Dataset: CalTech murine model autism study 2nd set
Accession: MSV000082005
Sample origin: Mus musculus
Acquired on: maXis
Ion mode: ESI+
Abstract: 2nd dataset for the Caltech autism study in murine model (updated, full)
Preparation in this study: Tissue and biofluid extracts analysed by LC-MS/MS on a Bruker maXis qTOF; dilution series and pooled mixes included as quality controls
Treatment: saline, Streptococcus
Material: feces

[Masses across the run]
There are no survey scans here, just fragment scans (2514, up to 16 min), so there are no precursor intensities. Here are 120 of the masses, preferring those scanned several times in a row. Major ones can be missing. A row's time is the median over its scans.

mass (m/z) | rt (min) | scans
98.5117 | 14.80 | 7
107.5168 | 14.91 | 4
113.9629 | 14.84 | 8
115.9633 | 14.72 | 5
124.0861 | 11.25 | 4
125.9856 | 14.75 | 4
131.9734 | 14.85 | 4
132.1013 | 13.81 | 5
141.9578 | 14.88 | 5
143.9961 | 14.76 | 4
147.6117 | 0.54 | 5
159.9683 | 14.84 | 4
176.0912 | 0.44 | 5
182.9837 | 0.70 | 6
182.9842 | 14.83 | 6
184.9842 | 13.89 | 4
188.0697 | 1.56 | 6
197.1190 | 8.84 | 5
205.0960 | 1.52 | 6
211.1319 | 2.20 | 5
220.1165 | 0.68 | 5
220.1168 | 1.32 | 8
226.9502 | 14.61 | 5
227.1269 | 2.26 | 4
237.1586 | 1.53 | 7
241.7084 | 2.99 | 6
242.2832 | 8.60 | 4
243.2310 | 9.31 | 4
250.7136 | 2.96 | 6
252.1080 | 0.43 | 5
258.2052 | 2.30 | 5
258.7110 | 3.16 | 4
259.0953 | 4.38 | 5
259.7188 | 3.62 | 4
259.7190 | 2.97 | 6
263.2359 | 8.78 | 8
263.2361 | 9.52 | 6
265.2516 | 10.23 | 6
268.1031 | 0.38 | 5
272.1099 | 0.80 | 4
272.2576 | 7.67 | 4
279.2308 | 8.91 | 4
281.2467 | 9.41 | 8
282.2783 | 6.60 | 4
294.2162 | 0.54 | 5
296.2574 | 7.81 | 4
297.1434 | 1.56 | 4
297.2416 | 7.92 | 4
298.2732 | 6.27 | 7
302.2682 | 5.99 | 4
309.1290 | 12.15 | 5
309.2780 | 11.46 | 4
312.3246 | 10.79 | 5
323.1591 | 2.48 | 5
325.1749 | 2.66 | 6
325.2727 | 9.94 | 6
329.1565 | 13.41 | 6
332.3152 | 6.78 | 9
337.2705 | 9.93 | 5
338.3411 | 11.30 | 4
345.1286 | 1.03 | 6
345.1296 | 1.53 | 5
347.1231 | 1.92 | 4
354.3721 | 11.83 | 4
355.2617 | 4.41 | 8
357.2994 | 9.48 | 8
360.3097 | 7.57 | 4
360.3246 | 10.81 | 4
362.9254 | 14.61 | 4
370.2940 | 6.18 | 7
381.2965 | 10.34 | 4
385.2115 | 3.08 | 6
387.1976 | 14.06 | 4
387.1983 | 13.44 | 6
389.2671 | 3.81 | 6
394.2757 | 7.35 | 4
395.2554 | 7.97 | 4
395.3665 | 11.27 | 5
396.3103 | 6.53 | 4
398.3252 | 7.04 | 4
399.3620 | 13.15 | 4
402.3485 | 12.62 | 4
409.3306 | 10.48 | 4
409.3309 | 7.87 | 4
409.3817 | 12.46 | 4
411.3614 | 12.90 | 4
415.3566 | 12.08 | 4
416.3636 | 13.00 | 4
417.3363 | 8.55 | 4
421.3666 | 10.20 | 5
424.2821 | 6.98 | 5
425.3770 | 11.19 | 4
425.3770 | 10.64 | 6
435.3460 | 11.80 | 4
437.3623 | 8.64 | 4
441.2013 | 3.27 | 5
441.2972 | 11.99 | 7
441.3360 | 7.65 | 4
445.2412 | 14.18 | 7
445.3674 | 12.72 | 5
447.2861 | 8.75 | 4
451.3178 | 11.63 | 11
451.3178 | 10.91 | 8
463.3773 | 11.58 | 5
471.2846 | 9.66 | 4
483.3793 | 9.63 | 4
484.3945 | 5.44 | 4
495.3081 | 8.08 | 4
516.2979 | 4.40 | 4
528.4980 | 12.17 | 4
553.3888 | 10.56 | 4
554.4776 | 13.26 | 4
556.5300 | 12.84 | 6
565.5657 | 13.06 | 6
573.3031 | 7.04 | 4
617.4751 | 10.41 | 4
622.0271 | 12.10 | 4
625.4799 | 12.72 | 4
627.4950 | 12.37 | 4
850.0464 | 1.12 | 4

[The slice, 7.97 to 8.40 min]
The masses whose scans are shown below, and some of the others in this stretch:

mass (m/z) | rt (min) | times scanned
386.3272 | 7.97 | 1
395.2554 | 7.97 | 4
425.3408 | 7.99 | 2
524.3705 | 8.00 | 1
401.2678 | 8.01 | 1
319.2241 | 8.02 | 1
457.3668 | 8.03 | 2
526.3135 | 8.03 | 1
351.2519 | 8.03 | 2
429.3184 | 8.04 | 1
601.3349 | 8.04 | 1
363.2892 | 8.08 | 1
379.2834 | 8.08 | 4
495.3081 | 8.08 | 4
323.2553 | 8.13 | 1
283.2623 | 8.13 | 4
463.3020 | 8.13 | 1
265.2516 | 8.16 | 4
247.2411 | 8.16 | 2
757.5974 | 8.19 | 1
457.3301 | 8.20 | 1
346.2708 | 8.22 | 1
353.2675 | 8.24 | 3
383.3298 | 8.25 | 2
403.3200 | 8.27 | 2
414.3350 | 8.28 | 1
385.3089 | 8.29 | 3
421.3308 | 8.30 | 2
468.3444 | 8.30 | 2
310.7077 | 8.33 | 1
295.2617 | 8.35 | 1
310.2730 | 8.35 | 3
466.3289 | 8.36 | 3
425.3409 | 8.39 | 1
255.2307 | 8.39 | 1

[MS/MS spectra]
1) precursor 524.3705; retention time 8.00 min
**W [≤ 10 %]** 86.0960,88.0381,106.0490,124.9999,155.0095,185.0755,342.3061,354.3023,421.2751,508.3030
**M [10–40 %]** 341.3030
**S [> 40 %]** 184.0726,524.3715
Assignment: Composition C26H55NO7P+; not identified further. (p = 1.00). Likely class: Glycerophospholipids.
Peaks:
524.3715 C26H55NO7P+ (precursor)
341.3030 C21H41O3+
184.0726 C5H15NO4P+
124.9999 C2H6O4P+

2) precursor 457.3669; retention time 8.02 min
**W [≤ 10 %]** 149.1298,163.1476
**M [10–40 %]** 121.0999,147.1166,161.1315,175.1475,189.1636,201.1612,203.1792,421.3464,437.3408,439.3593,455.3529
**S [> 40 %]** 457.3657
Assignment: Likely formula C30H48O3 ([M+H]+, ion C30H49O3+). (p = 0.81).
Peaks:
457.3657 C30H49O3+ (precursor)
421.3464 C30H45O+
203.1792 C15H23+
189.1636 C14H21+
175.1475 C13H19+
163.1476 C12H19+
161.1315 C12H17+
147.1166 C11H15+
121.0999 C9H13+

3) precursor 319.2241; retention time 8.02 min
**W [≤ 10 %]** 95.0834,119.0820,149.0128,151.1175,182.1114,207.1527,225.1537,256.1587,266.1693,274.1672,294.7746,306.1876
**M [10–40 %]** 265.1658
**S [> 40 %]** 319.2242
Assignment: Best ion formula, uncertain: C18H32NaO3+. This ion alone may not settle the call.

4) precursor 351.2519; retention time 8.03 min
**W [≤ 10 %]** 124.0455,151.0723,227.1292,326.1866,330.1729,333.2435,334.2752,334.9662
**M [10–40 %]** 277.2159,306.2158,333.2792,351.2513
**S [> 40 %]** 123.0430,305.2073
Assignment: Likely formula C21H34O4 ([M+H]+, ion C21H35O4+). (p = 0.79).
Peaks:
351.2513 C21H35O4+ (precursor)
277.2159 C18H29O2+
123.0430 C7H7O2+

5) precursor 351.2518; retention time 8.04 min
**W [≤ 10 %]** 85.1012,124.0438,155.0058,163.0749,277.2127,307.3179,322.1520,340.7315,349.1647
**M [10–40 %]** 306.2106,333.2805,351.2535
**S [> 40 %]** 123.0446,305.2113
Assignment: Likely formula C21H34O4 ([M+H]+, ion C21H35O4+).

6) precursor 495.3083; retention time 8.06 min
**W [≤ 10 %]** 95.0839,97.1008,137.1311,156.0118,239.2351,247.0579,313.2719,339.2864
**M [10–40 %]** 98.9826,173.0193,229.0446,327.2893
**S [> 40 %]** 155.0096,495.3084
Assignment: Probably LPG O-18:2, C24H47O8P, as [M+H]+. (p = 0.72).
Peaks:
495.3084 C24H48O8P+ (precursor)
339.2864 C21H39O3+
313.2719 C19H37O3+
239.2351 C16H31O+
173.0193 C3H10O6P+
155.0096 C3H8O5P+
137.1311 C10H17+
97.1008 C7H13+

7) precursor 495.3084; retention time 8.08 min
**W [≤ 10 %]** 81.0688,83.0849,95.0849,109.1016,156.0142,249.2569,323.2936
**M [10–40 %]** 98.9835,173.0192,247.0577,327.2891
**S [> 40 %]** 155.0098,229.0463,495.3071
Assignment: Probably LPG O-18:2, C24H47O8P, as [M+H]+. (p = 0.74).
Peaks:
495.3071 C24H48O8P+ (precursor)
327.2891 C20H39O3+
249.2569 C18H33+
247.0577 C6H16O8P+
229.0463 C6H14O7P+
173.0192 C3H10O6P+
155.0098 C3H8O5P+
98.9835 H4O4P+
95.0849 C7H11+
81.0688 C6H9+

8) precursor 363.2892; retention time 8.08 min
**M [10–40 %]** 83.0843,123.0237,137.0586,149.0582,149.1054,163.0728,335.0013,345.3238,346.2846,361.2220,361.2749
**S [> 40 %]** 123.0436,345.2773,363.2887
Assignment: Likely formula C23H38O3 ([M+H]+, ion C23H39O3+). (p = 0.79).
Peaks:
363.2887 C23H39O3+ (precursor)
346.2846 C23H38O2+•
345.2773 C23H37O2+
149.0582 C9H9O2+
137.0586 C8H9O2+
123.0436 C7H7O2+
83.0843 C6H11+
Structure candidates for C23H38O3 [M+H]+, most likely first:
2-[(Z,2R)-2-hydroxyheptadec-8-enyl]benzene-1,4-diol, CCCCCCCCC=CCCCCCC(O)Cc1cc(O)ccc1O: 7%
Hansfordiol E, CC(O)CCCCCCC=CCCCCCCCc1cc(O)cc(O)c1: 6%
5-[(Z,11S)-11-hydroxyheptadec-8-enyl]benzene-1,3-diol, CCCCCCC(O)CC=CCCCCCCCc1cc(O)cc(O)c1: 4%
not listed: 83%

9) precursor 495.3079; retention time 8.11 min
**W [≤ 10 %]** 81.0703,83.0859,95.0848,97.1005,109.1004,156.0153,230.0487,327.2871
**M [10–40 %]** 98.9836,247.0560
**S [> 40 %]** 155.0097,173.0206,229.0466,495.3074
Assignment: Likely formula C24H47O8P ([M+H]+, ion C24H48O8P+). (p = 0.96). Likely class: Glycerophospholipids.
Peaks:
495.3074 C24H48O8P+ (precursor)
247.0560 C6H16O8P+
229.0466 C6H14O7P+
173.0206 C3H10O6P+
155.0097 C3H8O5P+
98.9836 H4O4P+
95.0848 C7H11+
83.0859 C6H11+
81.0703 C6H9+

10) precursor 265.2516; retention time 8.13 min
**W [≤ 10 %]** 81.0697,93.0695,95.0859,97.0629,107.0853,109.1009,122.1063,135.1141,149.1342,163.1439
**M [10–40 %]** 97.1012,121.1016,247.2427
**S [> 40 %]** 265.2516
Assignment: Composition C18H33O+; not identified further.

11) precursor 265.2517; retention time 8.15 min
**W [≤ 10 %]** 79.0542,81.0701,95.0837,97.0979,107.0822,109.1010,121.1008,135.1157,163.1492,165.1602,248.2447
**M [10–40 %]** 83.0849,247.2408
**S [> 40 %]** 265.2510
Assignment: Composition C18H33O+; not identified further. (p = 1.00). Likely class: Fatty Acyls.
Peaks:
265.2510 C18H33O+ (precursor)
247.2408 C18H31+
135.1157 C10H15+
121.1008 C9H13+
109.1010 C8H13+
83.0849 C6H11+
81.0701 C6H9+
79.0542 C6H7+

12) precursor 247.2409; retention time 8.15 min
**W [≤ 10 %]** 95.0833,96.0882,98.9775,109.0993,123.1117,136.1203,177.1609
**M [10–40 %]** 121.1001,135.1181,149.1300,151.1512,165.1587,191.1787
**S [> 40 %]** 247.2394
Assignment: Best ion formula, uncertain: C18H31+.

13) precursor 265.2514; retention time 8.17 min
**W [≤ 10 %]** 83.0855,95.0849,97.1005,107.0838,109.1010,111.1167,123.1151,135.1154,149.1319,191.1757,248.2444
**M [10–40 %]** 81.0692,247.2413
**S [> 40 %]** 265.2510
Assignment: Composition C18H33O+; not identified further. (p = 1.00).
Peaks:
265.2510 C18H33O+ (precursor)
247.2413 C18H31+
149.1319 C11H17+
135.1154 C10H15+
111.1167 C8H15+
109.1010 C8H13+
97.1005 C7H13+
95.0849 C7H11+
83.0855 C6H11+
81.0692 C6H9+

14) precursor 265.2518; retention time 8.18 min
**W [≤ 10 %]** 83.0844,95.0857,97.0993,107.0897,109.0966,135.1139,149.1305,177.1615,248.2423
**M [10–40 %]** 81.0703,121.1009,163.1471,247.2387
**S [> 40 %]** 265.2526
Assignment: Composition C18H33O+; not identified further.

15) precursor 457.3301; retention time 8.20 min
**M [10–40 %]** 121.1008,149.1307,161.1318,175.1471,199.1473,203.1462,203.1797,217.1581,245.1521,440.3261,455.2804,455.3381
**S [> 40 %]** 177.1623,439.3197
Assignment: Composition C29H45O4+; not identified further. (p = 1.00).
Peaks:
440.3261 C29H44O3+•
439.3197 C29H43O3+
245.1521 C16H21O2+
217.1581 C15H21O+
199.1473 C15H19+
177.1623 C13H21+
175.1471 C13H19+
161.1318 C12H17+
121.1008 C9H13+
Structure candidates for C29H44O4 [M+H]+, most likely first:
CC(C)=CCCC1=C2C(CC3(C)C2CC(O)C2C4(C)CCC(O)C(C)C4CCC23C)OC1=O: 10%
CC1C(O)CCC2(C)C1CCC1(C)C2C(=O)C=C2C3CC(C)(C(=O)O)CCC3(C)CCC21C: 7%
not listed: 83%

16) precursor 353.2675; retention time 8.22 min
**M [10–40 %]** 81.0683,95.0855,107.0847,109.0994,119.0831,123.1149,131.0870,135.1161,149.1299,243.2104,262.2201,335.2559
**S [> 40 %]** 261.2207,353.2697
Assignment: Precursor loses H2O to 335.2559. Candidate ion formulas, none certain: C21H37O4+ 0.92. If right, neutral C21H36O4, [M+H]+. Under C21H37O4+: fragments: 335.2559 C21H35O3+, 261.2207 C18H29O+, 243.2104 C18H27+, 135.1161 C10H15+, 107.0847 C8H11+, 95.0855 C7H11+.

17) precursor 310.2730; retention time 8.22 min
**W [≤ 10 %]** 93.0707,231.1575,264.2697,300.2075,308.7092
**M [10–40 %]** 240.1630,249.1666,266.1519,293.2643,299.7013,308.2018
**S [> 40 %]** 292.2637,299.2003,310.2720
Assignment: Best ion formula, uncertain: C19H36NO2+. This scan alone may not settle the call.

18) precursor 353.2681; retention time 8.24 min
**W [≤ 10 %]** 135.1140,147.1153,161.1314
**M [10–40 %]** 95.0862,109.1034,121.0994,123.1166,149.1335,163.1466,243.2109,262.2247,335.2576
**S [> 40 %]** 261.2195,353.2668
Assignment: Likely formula C21H36O4 ([M+H]+, ion C21H37O4+). This scan alone may not settle the call. (p = 0.87).
Peaks:
353.2668 C21H37O4+ (precursor)
335.2576 C21H35O3+
261.2195 C18H29O+
163.1466 C12H19+
161.1314 C12H17+
147.1153 C11H15+
123.1166 C9H15+

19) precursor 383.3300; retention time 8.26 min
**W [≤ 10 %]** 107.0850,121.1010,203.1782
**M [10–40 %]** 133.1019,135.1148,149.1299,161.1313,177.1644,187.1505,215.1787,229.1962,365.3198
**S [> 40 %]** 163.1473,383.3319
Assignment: Precursor loses H2O to 365.3198. Low-mass fragments fit 163.1473 C12H19+, 161.1313 C12H17+, 121.1010 C9H13+, 107.0850 C8H11+.

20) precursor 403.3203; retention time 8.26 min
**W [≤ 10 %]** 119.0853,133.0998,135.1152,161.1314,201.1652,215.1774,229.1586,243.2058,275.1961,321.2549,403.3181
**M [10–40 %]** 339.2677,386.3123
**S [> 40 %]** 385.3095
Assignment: [M+H-H2O]+ of C26H44O4; a weak lead is CCOC(=O)CCC(C)C1CCC2C3CC(O)C4CC(O)CCC4(C)C3CCC12C or something close to it. (p = 0.52). Likely class: Steroids and steroid derivatives.
Peaks:
403.3181 C26H43O3+ (precursor)
385.3095 C26H41O2+
339.2677 C24H35O+
321.2549 C24H33+
229.1586 C16H21O+
215.1774 C16H23+
161.1314 C12H17+
135.1152 C10H15+
133.0998 C10H13+
119.0853 C9H11+
Structure candidates, most likely first:
CCOC(=O)CCC(C)C1CCC2C3CC(O)C4CC(O)CCC4(C)C3CCC12C as [M+H-H2O]+: 42%
CCOC(=O)CCC(C)C1CCC2C3CC=C4CC(O)CCC4(C)C3CCC12C as [M+H]+: 16%
CCOC(=O)CCC(C)C1CCC2C3C(O)CC4CC(O)CCC4(C)C3CCC12C as [M+H-H2O]+: 12%
CCOC(=O)CCC(C)C1CCC2C3CCC4CC(O)CCC4(C)C3CC(O)C12C as [M+H-H2O]+: 6%
not listed: 24%

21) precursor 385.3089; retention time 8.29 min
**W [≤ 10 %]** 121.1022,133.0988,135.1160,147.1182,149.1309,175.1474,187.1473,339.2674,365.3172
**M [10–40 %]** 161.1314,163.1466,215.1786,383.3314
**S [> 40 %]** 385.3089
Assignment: Comes out with scan 20, and the two masses fit one molecule, C26H44O4, as [M+H-H2O]+ there and [M+H-2H2O]+ here. The ion is then C26H41O2+.
Peaks:
385.3089 C26H41O2+ (precursor)
339.2674 C24H35O+
215.1786 C16H23+
187.1473 C14H19+
175.1474 C13H19+
163.1466 C12H19+
161.1314 C12H17+
149.1309 C11H17+
135.1160 C10H15+

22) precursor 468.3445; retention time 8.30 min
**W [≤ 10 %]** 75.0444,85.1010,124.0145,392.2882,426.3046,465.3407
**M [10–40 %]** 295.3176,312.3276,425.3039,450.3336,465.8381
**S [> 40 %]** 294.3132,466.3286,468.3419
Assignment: Composition C23H51NO6P+; not identified further.

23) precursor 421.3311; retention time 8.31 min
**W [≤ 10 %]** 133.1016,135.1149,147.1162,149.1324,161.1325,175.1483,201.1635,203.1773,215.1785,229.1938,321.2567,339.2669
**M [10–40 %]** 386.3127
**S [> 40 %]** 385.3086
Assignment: Elutes with scan 20, and together they fit one molecule, C26H44O4, as [M+H-H2O]+ there and [M+H]+ here. Without that clue: [M+H]+ of C26H44O4; a weak lead is CCOC(=O)CCC(C)C1CCC2C3CCC4CC(O)CCC4(C)C3CC(O)C12C or something close to it. (p = 0.67).
Peaks:
385.3086 C26H41O2+
339.2669 C24H35O+
321.2567 C24H33+
229.1938 C17H25+
215.1785 C16H23+
201.1635 C15H21+
161.1325 C12H17+
149.1324 C11H17+
147.1162 C11H15+
Structure candidates for C26H44O4 [M+H]+, most likely first:
CCOC(=O)CCC(C)C1CCC2C3CCC4CC(O)CCC4(C)C3CC(O)C12C: 20%
CCOC(=O)CCC(C)C1CCC2C3CC(O)C4CC(O)CCC4(C)C3CCC12C: 6%
CCOC(=O)CCC(C)C1CCC2C3C(O)CC4CC(O)CCC4(C)C3CCC12C: 5%
not listed: 69%

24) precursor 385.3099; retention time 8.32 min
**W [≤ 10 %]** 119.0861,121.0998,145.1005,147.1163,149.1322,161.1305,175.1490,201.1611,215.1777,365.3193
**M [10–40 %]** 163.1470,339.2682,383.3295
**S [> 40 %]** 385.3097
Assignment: Appears at about the same time as scan 20, and the two masses fit one molecule, C26H44O4, as [M+H-H2O]+ there and [M+H-2H2O]+ here. The ion is then C26H41O2+.

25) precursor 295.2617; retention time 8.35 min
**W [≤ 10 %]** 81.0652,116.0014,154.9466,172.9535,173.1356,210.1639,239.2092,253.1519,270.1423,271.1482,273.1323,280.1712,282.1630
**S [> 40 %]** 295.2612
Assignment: Best ion formula, uncertain: C19H35O2+. This scan alone may not settle the call.

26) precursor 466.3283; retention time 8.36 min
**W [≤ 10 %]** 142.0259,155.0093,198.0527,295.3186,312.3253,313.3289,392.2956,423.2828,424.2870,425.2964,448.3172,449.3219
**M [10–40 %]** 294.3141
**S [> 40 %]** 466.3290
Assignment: Likely formula C23H48NO6P ([M+H]+, ion C23H49NO6P+). (p = 0.97). Likely class: Glycerophospholipids.
Peaks:
466.3290 C23H49NO6P+ (precursor)
448.3172 C23H47NO5P+
312.3253 C20H42NO+
294.3141 C20H40N+
155.0093 C3H8O5P+
Structure candidates for C23H48NO6P [M+H]+, most likely first:
CCCCCCCCC=CCCCCCCCCNCCOP(=O)(O)OCC(O)CO (in silico): 9%
not listed: 91%

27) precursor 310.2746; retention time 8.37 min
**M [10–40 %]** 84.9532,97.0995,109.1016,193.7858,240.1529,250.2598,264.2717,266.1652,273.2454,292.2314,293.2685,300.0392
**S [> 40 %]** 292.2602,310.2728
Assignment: Best ion formula, uncertain: C19H36NO2+. This scan alone may not settle the call.

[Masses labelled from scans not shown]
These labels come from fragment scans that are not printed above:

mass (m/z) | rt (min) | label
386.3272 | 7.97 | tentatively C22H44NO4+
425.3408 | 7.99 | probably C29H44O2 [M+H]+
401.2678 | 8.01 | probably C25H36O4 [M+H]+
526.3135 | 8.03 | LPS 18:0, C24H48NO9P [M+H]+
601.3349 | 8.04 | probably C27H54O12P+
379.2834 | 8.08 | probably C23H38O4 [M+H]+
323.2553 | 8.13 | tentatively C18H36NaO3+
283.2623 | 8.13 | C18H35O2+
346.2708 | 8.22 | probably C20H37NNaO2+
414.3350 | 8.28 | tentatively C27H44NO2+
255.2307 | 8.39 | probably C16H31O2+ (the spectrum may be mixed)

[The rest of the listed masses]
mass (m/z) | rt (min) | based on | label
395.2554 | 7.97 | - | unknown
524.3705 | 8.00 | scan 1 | C26H55NO7P+
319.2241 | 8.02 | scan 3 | tentatively C18H32NaO3+
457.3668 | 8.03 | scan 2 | probably C30H48O3 [M+H]+
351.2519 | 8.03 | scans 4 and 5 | probably C21H34O4 [M+H]+
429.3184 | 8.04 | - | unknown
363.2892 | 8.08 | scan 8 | probably C23H38O3 [M+H]+
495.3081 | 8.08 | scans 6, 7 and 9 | likely LPG O-18:2, C24H47O8P [M+H]+
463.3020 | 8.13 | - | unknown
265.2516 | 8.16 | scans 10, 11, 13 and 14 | probably C18H33O+
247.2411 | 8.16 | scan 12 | tentatively C18H31+
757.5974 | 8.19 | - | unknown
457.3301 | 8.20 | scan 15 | C29H45O4+
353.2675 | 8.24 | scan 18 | probably C21H36O4 [M+H]+
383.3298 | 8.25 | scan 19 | unknown
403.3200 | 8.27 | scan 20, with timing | tentatively CCOC(=O)CCC(C)C1CCC2C3CC(O)C4CC(O)CCC4(C)C3CCC12C or an isomer, C26H44O4 [M+H-H2O]+, though it may just be [M+H-H2O]+ of the molecule that gives 421.3308 (C26H44O4)
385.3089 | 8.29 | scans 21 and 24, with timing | probably [M+H-2H2O]+ of the molecule that gives 421.3308 (C26H44O4)
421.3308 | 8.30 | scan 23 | tentatively CCOC(=O)CCC(C)C1CCC2C3CCC4CC(O)CCC4(C)C3CC(O)C12C or an isomer, C26H44O4 [M+H]+
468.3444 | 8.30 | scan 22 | probably C23H51NO6P+
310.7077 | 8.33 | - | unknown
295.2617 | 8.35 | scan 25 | tentatively C19H35O2+
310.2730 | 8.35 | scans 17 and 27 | tentatively C19H36NO2+
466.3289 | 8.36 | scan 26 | probably C23H48NO6P [M+H]+
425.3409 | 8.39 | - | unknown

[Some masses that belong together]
- At 8.30 min, 2 masses probably come from one molecule, tentatively CCOC(=O)CCC(C)C1CCC2C3CCC4CC(O)CCC4(C)C3CC(O)C12C or an isomer (C26H44O4): 421.3308 [M+H]+ and 385.3089 [M+H-2H2O]+.